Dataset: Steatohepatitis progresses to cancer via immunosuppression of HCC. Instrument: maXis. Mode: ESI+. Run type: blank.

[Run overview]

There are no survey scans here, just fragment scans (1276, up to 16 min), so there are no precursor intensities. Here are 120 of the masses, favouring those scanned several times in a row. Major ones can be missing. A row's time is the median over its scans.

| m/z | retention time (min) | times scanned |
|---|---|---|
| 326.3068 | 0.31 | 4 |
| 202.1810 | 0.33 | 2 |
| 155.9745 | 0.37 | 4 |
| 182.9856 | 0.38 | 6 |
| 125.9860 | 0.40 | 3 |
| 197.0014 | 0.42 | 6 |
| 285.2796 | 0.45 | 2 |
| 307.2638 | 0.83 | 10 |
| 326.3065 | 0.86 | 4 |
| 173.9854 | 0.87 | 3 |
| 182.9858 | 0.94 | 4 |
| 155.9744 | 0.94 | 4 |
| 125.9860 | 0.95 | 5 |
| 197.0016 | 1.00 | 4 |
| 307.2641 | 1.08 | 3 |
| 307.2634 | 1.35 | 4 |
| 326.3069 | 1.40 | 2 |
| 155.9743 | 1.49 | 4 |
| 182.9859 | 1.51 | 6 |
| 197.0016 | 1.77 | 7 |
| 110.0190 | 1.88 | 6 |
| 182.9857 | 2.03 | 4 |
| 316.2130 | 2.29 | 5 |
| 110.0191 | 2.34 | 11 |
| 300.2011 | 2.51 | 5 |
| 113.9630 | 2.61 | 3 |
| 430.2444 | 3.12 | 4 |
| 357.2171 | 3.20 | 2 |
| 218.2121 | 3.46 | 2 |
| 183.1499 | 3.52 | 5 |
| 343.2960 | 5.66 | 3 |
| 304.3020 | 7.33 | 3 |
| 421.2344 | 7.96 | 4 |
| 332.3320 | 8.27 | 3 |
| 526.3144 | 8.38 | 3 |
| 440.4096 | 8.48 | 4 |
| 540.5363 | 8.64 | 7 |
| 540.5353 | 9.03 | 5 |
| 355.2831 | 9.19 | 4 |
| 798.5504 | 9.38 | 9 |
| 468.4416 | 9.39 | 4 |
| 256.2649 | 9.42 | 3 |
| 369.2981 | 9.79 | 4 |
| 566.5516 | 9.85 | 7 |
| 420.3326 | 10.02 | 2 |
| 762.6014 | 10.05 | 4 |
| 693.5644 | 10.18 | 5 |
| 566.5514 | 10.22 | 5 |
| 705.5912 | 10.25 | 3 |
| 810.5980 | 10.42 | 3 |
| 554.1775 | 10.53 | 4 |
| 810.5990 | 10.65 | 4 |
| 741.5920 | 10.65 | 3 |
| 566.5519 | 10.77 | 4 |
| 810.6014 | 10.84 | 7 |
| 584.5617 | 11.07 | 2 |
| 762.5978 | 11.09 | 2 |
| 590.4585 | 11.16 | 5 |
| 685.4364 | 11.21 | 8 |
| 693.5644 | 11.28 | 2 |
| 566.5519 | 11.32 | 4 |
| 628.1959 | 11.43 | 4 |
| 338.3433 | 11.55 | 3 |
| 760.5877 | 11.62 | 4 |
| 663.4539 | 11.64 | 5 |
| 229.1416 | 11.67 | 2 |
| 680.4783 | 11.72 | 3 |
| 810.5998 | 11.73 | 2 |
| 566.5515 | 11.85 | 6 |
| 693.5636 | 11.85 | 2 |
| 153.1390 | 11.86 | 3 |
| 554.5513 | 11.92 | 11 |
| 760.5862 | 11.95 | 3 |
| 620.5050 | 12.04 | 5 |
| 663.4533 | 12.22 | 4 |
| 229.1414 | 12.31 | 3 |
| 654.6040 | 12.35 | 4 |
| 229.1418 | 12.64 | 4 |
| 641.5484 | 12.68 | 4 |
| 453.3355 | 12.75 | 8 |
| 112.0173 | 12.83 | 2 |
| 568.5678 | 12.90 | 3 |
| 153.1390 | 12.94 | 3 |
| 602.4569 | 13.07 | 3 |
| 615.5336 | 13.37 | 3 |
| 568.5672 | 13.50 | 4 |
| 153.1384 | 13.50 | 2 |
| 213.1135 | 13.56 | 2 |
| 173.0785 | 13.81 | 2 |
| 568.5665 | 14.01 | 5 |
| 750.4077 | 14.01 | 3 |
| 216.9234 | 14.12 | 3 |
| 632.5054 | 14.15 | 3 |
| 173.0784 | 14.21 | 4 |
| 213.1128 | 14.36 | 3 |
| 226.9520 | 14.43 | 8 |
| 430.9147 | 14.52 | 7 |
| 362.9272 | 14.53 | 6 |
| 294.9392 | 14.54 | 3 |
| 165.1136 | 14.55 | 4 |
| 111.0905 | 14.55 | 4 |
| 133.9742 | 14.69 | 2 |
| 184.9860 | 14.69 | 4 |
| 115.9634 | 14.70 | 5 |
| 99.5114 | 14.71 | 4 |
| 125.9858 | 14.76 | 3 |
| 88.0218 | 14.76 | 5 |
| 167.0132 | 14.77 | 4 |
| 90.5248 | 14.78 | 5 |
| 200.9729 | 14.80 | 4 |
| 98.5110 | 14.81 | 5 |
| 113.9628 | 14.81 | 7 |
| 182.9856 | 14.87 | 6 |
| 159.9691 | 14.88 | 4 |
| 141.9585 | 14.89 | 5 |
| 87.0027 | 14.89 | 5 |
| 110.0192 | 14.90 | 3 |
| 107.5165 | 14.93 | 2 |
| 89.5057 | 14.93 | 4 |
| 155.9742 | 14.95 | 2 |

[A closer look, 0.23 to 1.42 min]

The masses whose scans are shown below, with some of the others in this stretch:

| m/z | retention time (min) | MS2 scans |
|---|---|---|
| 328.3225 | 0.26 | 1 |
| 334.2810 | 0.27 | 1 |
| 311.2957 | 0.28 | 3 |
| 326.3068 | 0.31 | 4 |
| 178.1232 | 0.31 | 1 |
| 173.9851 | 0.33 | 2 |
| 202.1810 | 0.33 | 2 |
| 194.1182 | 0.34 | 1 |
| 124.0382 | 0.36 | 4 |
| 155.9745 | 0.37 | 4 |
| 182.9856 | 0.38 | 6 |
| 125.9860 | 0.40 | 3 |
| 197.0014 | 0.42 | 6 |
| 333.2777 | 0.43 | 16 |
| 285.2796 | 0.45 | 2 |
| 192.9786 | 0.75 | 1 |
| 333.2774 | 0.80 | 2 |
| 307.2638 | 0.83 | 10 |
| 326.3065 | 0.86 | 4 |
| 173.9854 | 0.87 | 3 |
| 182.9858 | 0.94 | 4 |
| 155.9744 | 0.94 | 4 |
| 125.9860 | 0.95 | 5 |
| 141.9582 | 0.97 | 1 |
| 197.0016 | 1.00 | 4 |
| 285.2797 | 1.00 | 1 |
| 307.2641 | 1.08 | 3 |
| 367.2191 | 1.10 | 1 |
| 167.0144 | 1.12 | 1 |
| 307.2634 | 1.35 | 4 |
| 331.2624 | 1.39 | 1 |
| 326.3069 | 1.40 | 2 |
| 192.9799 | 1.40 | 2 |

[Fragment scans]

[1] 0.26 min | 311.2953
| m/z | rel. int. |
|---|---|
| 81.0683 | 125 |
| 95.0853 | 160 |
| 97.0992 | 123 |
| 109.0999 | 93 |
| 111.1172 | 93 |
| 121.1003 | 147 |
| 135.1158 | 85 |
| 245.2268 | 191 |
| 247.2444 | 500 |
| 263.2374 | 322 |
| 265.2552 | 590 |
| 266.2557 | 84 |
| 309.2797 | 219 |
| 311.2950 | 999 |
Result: Composition C20H39O2+; not identified further. Class: Fatty Acyls. May be an in-source fragment.
Annotated peaks:
- 81.0683 = C6H9+
- 95.0853 = C7H11+
- 109.0999 = C8H13+
- 111.1172 = C8H15+
- 121.1003 = C9H13+
- 135.1158 = C10H15+
- 245.2268 = C18H29+
- 247.2444 = C18H31+
- 263.2374 = C18H31O+
- 311.2950 = C20H39O2+ (precursor)

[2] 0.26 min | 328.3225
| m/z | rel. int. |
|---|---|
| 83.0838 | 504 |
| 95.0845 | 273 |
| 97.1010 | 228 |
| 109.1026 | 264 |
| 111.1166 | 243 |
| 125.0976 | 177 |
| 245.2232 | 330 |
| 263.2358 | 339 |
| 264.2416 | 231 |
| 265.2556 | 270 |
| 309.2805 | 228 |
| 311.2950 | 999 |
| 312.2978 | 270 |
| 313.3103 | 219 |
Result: Tentative composition C20H42NO2+. Some main peaks are unassigned, so the spectrum may be mixed.

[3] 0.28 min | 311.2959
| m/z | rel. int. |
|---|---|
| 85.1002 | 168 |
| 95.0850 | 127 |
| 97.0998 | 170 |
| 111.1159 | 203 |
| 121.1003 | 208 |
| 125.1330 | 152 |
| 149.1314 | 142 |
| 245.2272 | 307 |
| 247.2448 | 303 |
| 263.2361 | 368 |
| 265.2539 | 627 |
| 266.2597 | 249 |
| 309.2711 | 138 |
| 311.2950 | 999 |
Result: Probably FA 18:1 ethyl ester, C20H38O2, as [M+H]+.
Annotated peaks:
- 85.1002 = C6H13+
- 95.0850 = C7H11+
- 97.0998 = C7H13+
- 111.1159 = C8H15+
- 121.1003 = C9H13+
- 125.1330 = C9H17+ (C11H22O2 lost)
- 149.1314 = C11H17+
- 245.2272 = C18H29+
- 263.2361 = C18H31O+
- 265.2539 = C18H33O+ (C2H6O lost)
- 311.2950 = C20H39O2+ (precursor)

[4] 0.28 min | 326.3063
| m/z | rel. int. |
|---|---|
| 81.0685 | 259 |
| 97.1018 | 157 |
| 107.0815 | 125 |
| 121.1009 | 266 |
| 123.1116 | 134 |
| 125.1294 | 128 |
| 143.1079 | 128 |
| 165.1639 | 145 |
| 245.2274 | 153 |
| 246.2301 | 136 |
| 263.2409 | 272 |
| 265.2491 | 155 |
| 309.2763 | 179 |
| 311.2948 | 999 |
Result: Tentative composition C20H40NO2+.

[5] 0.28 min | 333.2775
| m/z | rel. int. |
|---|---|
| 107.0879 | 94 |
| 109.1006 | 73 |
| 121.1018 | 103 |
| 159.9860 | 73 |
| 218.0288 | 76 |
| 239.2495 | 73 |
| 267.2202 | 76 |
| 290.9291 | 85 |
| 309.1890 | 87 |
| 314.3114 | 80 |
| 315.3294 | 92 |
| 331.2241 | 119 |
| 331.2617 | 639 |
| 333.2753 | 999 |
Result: Tentative composition C22H37O2+. A better scan would help confirm this.

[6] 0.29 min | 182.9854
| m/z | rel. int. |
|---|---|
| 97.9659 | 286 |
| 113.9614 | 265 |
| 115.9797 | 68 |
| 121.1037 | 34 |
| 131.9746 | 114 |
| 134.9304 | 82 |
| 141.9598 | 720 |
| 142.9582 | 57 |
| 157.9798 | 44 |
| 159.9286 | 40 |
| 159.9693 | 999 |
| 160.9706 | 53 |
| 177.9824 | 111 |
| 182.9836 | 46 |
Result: Reads as inorganic or metal-containing ion.

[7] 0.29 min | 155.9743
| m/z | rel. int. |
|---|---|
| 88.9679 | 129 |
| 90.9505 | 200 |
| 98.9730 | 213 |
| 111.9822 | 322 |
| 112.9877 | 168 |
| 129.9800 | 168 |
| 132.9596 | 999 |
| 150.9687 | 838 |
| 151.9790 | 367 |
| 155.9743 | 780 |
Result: Reads as inorganic or metal-containing ion.

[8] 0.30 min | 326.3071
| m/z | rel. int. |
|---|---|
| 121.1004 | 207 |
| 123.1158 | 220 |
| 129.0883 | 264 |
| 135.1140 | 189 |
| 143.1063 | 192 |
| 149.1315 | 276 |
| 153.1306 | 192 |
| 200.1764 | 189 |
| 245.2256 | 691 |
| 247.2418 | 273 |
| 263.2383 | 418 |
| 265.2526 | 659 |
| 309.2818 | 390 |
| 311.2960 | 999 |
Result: Tentative composition C20H40NO2+.
Annotated peaks:
- 121.1004 = C9H13+
- 123.1158 = C9H15+
- 143.1063 = C8H15O2+ (C12H25N lost)
- 149.1315 = C11H17+
- 245.2256 = C18H29+
- 247.2418 = C18H31+
- 263.2383 = C18H31O+
- 265.2526 = C18H33O+ (C2H7NO lost)
- 309.2818 = C20H37O2+ (NH3 lost)

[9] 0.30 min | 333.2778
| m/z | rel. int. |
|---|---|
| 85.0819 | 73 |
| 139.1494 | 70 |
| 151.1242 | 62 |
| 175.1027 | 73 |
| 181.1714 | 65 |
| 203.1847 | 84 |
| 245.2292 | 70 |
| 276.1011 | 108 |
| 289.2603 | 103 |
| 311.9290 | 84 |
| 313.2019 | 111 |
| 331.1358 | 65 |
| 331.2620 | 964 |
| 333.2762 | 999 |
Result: Tentative composition C22H37O2+. A better scan would help confirm this.

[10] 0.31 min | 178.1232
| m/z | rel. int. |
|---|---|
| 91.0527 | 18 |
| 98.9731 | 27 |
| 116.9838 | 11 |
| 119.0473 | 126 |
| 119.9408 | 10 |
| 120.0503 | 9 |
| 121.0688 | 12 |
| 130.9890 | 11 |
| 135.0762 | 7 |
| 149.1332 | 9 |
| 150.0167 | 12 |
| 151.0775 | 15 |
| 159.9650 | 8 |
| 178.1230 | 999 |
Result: Tentative composition C11H16NO+. A better scan would help confirm this.
Annotated peaks:
- 91.0527 = C7H7+ (C4H9NO lost)
- 119.0473 = C8H7O+ (C3H9N lost)
- 178.1230 = C11H16NO+ (precursor)

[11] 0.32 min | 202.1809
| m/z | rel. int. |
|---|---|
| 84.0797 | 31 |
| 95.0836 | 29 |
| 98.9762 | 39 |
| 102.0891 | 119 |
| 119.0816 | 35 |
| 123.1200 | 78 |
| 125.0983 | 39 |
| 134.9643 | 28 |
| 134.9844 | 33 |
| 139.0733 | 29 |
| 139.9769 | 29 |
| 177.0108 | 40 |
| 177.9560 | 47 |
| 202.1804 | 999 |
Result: Fragments with one fitting formula: 84.0797 C5H10N+.

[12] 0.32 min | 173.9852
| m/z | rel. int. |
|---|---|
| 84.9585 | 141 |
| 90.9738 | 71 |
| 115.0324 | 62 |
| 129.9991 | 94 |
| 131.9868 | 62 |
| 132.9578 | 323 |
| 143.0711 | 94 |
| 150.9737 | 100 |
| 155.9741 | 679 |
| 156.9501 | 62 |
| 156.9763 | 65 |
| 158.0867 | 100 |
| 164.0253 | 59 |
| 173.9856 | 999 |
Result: Reads as inorganic or metal-containing ion. A better scan would help confirm this.

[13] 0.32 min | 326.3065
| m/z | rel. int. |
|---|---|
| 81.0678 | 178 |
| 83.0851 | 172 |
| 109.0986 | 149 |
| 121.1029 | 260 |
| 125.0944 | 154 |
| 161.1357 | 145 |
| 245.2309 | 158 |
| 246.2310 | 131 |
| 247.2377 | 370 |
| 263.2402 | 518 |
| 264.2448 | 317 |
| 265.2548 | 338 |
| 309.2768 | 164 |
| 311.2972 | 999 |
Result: Composition C20H40NO2+; not identified further.

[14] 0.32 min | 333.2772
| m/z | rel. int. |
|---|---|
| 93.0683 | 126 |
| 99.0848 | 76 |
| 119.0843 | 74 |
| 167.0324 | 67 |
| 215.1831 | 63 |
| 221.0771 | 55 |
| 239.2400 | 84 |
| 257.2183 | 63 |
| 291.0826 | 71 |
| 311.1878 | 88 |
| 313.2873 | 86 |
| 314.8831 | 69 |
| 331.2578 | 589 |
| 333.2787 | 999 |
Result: Tentative composition C22H37O2+. A better scan would help confirm this.

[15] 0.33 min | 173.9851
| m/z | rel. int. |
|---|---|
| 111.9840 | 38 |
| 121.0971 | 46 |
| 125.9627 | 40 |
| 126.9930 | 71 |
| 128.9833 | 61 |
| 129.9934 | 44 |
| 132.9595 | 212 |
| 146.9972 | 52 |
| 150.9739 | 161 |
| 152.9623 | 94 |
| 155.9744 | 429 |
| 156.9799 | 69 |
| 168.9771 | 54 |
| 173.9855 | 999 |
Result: Reads as inorganic or metal-containing ion.

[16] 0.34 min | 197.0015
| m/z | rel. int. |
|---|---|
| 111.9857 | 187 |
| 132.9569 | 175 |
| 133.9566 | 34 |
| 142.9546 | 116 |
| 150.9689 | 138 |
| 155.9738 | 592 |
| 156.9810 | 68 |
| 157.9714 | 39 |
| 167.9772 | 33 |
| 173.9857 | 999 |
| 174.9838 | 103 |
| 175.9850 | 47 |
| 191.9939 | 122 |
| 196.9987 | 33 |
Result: Reads as inorganic or metal-containing ion.

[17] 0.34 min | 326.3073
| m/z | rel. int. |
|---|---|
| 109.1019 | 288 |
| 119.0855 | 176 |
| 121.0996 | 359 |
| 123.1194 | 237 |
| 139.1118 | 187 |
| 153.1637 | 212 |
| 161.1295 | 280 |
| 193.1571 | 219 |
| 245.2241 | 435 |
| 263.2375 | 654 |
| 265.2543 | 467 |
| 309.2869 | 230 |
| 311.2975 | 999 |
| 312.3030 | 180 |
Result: Tentative composition C20H40NO2+.

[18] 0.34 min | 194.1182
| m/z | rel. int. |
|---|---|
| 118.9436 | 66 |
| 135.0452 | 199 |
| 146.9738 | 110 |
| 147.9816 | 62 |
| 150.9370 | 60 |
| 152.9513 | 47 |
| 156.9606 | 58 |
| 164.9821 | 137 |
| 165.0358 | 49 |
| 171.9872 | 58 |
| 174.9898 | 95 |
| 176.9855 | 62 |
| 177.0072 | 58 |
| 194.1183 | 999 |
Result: Composition C11H16NO2+; not identified further. A better scan would help confirm this.

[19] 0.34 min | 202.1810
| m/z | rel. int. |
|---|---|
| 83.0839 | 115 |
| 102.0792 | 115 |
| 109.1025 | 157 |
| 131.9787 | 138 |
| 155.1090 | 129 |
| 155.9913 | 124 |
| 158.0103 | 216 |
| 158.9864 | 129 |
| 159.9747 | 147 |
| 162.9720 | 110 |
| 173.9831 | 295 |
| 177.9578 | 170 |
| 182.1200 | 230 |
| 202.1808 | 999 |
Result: Unknown.

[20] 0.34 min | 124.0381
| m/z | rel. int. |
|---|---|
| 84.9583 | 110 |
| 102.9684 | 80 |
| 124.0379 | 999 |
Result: Composition C6H6NO2+; not identified further. A better scan would help confirm this.

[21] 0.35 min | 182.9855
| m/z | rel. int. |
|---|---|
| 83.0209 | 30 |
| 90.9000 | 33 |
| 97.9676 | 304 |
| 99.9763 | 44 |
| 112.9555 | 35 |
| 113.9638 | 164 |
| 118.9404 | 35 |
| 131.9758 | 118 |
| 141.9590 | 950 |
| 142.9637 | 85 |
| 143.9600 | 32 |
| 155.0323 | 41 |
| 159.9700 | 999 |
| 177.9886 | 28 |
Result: Reads as inorganic or metal-containing ion.

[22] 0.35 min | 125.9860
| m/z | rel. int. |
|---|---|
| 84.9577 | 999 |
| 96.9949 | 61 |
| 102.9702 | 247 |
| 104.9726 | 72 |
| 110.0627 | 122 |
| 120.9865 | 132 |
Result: Probably not a sample metabolite as such: calcium adduct ion, CaC3H4NO2+.

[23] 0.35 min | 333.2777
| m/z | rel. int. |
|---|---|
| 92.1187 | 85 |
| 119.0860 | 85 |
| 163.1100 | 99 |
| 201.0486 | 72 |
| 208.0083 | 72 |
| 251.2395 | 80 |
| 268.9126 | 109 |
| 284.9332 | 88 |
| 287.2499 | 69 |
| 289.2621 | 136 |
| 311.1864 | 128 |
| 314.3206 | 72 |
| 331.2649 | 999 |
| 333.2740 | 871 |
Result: Ranked ion formulas (unconfirmed): C22H37O2+, score 0.16. Fragments with one fitting formula: 119.0860 C9H11+.

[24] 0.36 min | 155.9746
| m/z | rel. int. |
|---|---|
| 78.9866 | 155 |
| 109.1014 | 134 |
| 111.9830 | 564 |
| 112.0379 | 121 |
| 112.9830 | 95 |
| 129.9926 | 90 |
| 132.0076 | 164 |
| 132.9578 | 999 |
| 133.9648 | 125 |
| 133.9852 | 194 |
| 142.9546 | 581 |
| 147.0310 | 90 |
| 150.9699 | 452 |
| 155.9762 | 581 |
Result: Reads as inorganic or metal-containing ion.

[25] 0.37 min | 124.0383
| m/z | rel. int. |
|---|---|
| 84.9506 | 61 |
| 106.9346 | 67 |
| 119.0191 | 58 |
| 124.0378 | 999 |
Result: Tentative composition C6H6NO2+. A better scan would help confirm this.

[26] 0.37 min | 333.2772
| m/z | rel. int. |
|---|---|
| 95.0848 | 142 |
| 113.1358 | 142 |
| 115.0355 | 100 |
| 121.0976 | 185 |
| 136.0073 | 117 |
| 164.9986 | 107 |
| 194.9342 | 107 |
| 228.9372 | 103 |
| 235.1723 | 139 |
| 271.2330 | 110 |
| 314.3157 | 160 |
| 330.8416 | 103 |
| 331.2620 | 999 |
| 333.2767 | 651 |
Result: Tentative composition C22H37O2+. A better scan would help confirm this.

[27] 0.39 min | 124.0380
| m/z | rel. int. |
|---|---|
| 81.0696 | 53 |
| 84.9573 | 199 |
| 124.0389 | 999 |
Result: Tentative composition C6H6NO2+. A better scan would help confirm this.

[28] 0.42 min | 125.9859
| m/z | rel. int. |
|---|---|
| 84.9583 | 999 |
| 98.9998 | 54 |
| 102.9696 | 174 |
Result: Probably not a sample metabolite as such: calcium adduct ion, CaC3H4NO2+. A better scan would help confirm this.

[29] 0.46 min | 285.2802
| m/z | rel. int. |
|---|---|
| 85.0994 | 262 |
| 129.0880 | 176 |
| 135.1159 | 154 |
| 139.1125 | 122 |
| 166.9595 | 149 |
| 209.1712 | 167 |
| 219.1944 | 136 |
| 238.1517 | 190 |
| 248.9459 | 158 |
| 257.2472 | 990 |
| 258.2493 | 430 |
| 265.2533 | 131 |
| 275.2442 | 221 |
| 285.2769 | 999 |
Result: Ion C18H37O2+, likely [M+H]+ of C18H36O2; structure open.

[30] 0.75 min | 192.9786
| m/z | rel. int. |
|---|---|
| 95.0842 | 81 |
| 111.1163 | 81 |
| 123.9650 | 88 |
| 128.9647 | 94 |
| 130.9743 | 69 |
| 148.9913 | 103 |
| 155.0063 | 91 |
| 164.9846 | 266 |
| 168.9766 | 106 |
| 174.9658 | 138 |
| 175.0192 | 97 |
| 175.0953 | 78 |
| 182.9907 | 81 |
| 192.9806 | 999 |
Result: Mass differences fit CO to 164.9846.

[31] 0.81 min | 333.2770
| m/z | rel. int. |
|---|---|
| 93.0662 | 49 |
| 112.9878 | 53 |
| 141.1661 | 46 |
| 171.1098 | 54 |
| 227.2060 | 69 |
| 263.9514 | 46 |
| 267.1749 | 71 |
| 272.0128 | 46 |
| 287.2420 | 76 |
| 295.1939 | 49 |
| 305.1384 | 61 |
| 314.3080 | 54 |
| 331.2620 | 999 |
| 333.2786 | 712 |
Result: Composition C20H38NaO2+; not identified further. This ion alone may not settle the call.

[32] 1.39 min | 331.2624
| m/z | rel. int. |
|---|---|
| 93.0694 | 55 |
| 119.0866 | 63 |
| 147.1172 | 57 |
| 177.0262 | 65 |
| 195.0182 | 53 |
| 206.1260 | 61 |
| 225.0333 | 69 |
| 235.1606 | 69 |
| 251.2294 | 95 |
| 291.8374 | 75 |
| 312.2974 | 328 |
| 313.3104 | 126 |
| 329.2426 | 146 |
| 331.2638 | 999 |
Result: Composition C20H36NaO2+; not identified further. This ion alone may not settle the call.

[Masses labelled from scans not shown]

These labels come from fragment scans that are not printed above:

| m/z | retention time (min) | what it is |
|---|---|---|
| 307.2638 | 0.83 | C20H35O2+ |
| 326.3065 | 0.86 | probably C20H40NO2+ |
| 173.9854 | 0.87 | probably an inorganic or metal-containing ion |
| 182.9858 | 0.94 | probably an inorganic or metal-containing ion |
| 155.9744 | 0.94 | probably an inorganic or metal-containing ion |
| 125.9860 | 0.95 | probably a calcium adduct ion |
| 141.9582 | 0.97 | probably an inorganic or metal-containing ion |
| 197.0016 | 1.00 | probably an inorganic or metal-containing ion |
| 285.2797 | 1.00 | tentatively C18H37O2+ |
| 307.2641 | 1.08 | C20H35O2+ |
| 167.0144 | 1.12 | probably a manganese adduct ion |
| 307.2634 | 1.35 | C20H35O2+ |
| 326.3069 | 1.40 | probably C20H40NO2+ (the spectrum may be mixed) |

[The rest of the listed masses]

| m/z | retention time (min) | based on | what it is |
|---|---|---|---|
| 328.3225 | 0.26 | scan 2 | tentatively C20H42NO2+ (the spectrum may be mixed) |
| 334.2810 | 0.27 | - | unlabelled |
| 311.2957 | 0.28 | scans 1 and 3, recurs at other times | likely FA 18:1 ethyl ester, C20H38O2 [M+H]+ (perhaps background, or a peak's tail) |
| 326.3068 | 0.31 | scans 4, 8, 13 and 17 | tentatively C20H40NO2+ |
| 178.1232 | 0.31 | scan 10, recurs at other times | tentatively C11H16NO+ (perhaps background, or a peak's tail) |
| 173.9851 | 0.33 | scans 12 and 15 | probably an inorganic or metal-containing ion |
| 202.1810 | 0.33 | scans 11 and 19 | unlabelled |
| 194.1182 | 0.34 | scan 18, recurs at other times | probably C11H16NO2+ (perhaps background, or a peak's tail) |
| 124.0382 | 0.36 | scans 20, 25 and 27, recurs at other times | probably C6H6NO2+ (perhaps background, or a peak's tail) |
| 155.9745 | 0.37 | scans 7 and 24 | probably an inorganic or metal-containing ion |
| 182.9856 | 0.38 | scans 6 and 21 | probably an inorganic or metal-containing ion |
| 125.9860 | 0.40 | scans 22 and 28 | probably a calcium adduct ion |
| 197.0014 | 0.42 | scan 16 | probably an inorganic or metal-containing ion |
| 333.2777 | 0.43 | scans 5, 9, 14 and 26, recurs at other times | tentatively C22H37O2+ (perhaps background, or a peak's tail) |
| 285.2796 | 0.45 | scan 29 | probably C18H36O2 [M+H]+ |
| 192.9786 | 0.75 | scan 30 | unlabelled |
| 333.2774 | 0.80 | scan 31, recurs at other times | probably C20H38NaO2+ (perhaps background, or a peak's tail) |
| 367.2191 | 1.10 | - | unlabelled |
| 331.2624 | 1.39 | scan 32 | probably C20H36NaO2+ |
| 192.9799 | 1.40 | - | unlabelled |